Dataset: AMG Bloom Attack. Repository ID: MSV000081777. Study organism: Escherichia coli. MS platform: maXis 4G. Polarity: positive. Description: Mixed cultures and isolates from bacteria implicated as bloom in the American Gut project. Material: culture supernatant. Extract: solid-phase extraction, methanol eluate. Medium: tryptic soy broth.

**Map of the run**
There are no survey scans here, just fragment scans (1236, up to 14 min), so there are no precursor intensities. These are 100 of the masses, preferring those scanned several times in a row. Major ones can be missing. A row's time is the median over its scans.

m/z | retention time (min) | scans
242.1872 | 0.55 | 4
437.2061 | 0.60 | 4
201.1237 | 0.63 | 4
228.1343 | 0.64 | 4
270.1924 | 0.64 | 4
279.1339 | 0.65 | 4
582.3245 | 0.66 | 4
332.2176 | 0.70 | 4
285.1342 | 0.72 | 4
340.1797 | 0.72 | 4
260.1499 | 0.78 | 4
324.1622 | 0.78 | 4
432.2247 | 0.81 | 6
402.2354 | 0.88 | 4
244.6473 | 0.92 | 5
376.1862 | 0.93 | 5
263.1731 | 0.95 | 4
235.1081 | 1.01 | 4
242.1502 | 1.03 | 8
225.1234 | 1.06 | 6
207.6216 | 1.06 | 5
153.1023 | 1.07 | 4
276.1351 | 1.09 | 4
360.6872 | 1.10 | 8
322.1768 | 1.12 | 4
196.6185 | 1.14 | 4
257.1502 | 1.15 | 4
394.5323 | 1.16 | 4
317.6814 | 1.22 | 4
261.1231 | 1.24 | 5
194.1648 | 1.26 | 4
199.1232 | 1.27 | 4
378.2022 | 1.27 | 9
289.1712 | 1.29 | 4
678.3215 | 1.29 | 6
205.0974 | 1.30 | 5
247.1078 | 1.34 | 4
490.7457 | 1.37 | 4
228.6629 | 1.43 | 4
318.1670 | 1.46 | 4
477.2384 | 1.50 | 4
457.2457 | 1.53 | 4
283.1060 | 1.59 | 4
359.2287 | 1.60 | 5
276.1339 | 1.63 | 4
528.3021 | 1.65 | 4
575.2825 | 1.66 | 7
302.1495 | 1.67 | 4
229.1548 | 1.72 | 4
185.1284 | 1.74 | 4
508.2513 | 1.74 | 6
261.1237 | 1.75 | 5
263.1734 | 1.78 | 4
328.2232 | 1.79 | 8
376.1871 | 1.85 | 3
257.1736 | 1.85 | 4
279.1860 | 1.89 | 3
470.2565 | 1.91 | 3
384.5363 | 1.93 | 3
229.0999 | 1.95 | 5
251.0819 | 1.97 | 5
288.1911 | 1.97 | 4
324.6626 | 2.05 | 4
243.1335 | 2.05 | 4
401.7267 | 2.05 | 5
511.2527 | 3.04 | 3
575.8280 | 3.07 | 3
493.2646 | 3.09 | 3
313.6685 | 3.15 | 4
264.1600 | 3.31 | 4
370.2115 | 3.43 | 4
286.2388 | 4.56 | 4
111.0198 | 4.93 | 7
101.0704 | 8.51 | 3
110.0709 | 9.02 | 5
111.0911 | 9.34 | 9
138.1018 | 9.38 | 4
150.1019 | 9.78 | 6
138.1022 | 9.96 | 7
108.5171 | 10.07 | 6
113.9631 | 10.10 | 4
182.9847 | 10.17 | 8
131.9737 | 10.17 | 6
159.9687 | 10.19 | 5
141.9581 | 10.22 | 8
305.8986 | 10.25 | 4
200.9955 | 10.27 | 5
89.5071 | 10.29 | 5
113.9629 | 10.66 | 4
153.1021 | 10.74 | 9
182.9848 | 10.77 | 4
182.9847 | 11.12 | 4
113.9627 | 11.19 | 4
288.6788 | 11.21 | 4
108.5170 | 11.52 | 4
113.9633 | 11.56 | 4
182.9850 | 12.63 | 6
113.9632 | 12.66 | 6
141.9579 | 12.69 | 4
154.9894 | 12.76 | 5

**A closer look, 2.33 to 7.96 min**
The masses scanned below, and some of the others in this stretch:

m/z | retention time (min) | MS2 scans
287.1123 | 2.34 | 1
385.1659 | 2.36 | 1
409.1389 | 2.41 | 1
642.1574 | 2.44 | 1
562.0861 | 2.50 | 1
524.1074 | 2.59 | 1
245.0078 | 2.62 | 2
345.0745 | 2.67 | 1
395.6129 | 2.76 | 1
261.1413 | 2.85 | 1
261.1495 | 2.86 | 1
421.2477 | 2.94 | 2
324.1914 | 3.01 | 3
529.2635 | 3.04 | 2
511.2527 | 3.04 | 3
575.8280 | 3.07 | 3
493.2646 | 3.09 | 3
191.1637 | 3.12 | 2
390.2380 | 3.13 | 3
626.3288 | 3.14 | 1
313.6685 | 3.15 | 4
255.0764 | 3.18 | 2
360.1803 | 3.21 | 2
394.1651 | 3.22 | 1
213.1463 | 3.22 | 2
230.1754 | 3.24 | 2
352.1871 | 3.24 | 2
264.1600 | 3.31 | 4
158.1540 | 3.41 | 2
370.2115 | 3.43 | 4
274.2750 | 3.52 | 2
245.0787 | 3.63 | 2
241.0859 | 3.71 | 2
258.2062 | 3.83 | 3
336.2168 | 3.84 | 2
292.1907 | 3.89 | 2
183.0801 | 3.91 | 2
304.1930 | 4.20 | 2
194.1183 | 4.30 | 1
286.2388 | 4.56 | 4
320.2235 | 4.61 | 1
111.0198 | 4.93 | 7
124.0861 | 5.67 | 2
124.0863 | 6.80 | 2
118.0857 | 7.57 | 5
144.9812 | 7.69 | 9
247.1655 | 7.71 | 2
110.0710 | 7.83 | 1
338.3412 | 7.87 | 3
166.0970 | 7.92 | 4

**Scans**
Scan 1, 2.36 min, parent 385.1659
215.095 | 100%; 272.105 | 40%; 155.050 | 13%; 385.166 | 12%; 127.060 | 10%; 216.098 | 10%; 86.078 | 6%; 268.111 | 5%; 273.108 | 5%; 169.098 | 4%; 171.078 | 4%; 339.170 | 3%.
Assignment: Formula candidates: C20H22FN4O3+ 0.25.

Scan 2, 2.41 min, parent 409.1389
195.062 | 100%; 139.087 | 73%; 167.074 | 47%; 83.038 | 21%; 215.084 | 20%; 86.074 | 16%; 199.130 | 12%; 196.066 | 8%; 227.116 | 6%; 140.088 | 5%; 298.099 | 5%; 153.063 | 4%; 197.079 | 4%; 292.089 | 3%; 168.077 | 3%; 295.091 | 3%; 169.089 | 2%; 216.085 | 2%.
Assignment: Formula candidates: C20H20F3N2O4+ 0.18.

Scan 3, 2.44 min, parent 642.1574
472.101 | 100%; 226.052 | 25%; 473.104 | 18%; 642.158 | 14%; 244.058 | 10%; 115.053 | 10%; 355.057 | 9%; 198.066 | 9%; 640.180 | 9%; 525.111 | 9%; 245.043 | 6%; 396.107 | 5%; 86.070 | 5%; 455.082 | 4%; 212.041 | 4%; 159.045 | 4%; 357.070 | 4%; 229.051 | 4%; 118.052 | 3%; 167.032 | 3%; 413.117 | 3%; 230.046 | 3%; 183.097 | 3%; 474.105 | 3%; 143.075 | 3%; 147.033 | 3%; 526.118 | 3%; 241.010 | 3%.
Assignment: Formula candidates: C29H28N3O14+ 0.12.

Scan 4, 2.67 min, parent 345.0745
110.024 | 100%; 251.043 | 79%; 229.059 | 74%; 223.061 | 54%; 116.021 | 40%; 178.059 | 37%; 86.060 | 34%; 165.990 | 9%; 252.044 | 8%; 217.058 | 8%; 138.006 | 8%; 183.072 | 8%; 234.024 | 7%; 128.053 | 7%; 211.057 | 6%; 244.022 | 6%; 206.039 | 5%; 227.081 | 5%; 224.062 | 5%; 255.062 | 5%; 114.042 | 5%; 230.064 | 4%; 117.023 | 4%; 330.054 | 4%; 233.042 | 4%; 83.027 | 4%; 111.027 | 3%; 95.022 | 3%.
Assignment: By mass alone: 86.060 C4H8NO+. Formula candidates: C13H17N2O7S+ 0.20.

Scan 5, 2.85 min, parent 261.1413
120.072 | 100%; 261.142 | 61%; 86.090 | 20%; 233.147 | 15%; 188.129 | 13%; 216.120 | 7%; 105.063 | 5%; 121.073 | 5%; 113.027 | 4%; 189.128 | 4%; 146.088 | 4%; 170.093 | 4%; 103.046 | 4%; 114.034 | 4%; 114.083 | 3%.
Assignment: Precursor loses CO to 233.147. Formula candidates: C15H21N2S+ 0.14.

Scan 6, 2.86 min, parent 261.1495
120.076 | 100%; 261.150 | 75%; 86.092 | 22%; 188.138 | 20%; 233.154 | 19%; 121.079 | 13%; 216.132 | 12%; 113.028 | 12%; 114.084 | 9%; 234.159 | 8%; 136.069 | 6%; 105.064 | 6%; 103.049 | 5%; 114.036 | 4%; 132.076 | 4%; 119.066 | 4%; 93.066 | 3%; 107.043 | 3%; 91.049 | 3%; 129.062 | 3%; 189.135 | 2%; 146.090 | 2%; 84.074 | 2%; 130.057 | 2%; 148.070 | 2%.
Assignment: Precursor loses CO to 233.154. By mass alone: 105.064 C3H9N2O2+.

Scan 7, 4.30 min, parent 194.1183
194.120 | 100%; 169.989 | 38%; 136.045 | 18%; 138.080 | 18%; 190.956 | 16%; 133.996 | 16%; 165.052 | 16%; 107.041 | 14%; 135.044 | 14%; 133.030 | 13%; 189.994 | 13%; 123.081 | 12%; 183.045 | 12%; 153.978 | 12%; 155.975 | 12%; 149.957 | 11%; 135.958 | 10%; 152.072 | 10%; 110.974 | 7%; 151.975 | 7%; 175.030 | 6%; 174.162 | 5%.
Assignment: Precursor loses C3H6 to 152.072, C3H9N to 135.044.

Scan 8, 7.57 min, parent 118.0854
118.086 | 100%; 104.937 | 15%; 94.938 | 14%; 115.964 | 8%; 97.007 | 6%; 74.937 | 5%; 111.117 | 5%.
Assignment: Best ion formula, uncertain: C5H12NO2+. A better scan would help confirm this.

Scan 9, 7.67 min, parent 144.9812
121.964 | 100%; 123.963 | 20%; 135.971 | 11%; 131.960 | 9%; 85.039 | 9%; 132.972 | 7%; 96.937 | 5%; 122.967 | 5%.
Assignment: Likely inorganic or metal-containing ion.

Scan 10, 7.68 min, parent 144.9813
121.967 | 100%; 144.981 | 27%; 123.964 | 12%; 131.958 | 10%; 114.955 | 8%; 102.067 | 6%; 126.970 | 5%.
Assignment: Likely inorganic or metal-containing ion.

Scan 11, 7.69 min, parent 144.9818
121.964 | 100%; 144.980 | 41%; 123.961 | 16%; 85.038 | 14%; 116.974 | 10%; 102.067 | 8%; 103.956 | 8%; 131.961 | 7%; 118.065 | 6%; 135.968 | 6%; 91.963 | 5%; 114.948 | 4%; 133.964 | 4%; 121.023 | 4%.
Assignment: Likely inorganic or metal-containing ion.

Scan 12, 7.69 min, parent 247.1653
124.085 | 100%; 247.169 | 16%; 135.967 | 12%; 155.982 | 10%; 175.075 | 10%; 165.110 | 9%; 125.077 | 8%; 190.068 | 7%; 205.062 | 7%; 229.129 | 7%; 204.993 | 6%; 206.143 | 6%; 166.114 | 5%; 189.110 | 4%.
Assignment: Best ion formula, uncertain: C12H19N6+. A better scan would help confirm this. Some main peaks are unassigned, so the spectrum may be mixed.

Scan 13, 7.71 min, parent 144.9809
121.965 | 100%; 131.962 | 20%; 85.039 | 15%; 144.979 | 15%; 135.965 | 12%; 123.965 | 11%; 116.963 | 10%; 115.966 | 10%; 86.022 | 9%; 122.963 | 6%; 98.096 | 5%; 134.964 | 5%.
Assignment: Best ion formula, uncertain: C2H7ClO3P+. A better scan would help confirm this. Some main peaks are unassigned, so the spectrum may be mixed.

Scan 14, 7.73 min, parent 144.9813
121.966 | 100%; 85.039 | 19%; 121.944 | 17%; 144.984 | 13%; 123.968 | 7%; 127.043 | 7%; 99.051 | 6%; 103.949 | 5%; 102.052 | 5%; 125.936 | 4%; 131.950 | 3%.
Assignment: Best ion formula, uncertain: C2H7ClO3P+. A better scan would help confirm this. Some main peaks are unassigned, so the spectrum may be mixed.

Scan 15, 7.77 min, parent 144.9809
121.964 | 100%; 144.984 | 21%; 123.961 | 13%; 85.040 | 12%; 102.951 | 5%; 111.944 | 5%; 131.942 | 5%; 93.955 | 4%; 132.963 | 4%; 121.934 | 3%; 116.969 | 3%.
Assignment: Best ion formula, uncertain: C2H7ClO3P+. A better scan would help confirm this. Some main peaks are unassigned, so the spectrum may be mixed.

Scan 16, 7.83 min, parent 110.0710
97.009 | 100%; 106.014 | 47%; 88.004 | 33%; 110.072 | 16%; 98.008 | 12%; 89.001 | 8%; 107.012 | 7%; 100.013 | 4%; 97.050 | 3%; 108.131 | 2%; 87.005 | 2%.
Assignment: Ion formula C5H8N3+; adduct and structure open. A better scan would help confirm this. Some main peaks are unassigned, so the spectrum may be mixed.

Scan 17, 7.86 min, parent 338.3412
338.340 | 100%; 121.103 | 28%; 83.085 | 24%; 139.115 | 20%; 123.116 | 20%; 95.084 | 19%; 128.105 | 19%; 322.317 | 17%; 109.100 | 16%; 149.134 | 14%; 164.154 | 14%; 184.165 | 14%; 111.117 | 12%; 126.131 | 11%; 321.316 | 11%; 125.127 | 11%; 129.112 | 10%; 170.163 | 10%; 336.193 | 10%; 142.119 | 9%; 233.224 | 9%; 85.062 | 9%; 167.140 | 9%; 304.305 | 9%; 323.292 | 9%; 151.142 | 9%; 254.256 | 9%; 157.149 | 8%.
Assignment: Best ion formula, uncertain: C22H44NO+.

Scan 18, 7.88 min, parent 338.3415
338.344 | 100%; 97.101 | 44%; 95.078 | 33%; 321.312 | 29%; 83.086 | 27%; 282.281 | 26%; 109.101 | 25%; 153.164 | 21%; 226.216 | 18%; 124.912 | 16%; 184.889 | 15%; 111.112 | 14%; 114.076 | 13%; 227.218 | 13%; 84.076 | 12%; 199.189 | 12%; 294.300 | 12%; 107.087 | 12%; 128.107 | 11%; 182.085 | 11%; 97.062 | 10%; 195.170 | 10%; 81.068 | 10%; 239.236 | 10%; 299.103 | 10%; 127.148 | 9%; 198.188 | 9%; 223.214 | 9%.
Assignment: Best ion formula, uncertain: C22H44NO+.
Peak formulas, by exact mass: 83.086 C6H11+; 97.101 C7H13+; 107.087 C8H11+; 109.101 C8H13+; 127.148 C9H19+; 128.107 C7H14NO+; 153.164 C11H21+; 226.216 C14H28NO+; 239.236 C16H31O+; 282.281 C18H36NO+; 321.312 C22H41O+; 338.344 C22H44NO+ (precursor)

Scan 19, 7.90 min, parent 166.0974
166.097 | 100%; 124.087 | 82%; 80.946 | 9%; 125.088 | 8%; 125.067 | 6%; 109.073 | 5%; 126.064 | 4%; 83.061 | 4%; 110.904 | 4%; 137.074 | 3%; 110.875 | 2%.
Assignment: C8H12N3O+; most likely C8H11N3O as [M+H]+. No structure assigned. A better scan would help confirm this.
Peak formulas, by exact mass: 83.061 C4H7N2+; 124.087 C6H10N3+; 166.097 C8H12N3O+ (precursor)

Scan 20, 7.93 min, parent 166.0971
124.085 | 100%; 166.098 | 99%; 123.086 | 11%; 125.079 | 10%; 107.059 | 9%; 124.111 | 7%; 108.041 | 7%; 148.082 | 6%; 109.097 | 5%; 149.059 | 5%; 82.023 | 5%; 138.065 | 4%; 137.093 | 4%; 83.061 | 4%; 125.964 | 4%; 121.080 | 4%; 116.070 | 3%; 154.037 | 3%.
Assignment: Best ion formula, uncertain: C8H12N3O+. A better scan would help confirm this.

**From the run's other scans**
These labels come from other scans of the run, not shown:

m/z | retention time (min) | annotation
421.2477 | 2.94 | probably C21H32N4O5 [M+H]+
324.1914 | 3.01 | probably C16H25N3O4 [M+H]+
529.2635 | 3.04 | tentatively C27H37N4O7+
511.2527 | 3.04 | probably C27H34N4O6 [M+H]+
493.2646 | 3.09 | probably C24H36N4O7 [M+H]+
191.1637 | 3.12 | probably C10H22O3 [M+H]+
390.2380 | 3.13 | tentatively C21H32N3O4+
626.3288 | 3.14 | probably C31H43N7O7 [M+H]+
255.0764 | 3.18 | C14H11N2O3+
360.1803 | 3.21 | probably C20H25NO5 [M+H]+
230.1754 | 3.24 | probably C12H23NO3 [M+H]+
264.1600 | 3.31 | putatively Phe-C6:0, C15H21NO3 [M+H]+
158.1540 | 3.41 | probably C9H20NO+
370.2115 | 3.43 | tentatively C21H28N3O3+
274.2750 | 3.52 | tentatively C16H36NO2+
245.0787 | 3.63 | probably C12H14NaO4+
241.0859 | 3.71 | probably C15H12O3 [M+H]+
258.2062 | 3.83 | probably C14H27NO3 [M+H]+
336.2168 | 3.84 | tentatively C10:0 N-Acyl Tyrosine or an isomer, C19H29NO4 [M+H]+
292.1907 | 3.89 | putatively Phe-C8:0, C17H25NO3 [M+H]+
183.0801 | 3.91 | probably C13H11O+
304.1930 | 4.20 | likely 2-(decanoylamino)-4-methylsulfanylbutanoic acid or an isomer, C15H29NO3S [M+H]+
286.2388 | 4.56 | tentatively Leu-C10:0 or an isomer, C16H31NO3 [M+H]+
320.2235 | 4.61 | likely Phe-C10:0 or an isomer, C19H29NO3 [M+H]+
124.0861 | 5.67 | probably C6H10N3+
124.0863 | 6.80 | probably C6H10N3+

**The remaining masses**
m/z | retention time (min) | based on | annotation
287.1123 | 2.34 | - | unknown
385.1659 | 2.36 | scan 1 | unknown
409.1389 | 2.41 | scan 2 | unknown
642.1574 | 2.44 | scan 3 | unknown
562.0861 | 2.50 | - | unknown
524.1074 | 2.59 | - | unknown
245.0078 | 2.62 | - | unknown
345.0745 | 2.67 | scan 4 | unknown
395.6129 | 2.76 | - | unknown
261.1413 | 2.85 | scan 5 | unknown
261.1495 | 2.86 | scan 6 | unknown
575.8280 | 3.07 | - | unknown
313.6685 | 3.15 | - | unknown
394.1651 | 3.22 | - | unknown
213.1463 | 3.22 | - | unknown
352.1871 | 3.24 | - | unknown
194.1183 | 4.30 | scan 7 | unknown
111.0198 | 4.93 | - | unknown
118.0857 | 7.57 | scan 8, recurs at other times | tentatively C5H12NO2+ (perhaps background, or a peak's tail)
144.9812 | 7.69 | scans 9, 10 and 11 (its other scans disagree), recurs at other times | probably an inorganic or metal-containing ion (perhaps background, or a peak's tail)
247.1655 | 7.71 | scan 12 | tentatively C12H19N6+ (the spectrum may be mixed)
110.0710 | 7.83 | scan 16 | probably C5H8N3+ (the spectrum may be mixed)
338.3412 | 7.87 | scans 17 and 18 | tentatively C22H44NO+
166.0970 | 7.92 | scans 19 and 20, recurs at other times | probably C8H11N3O [M+H]+ (perhaps background, or a peak's tail)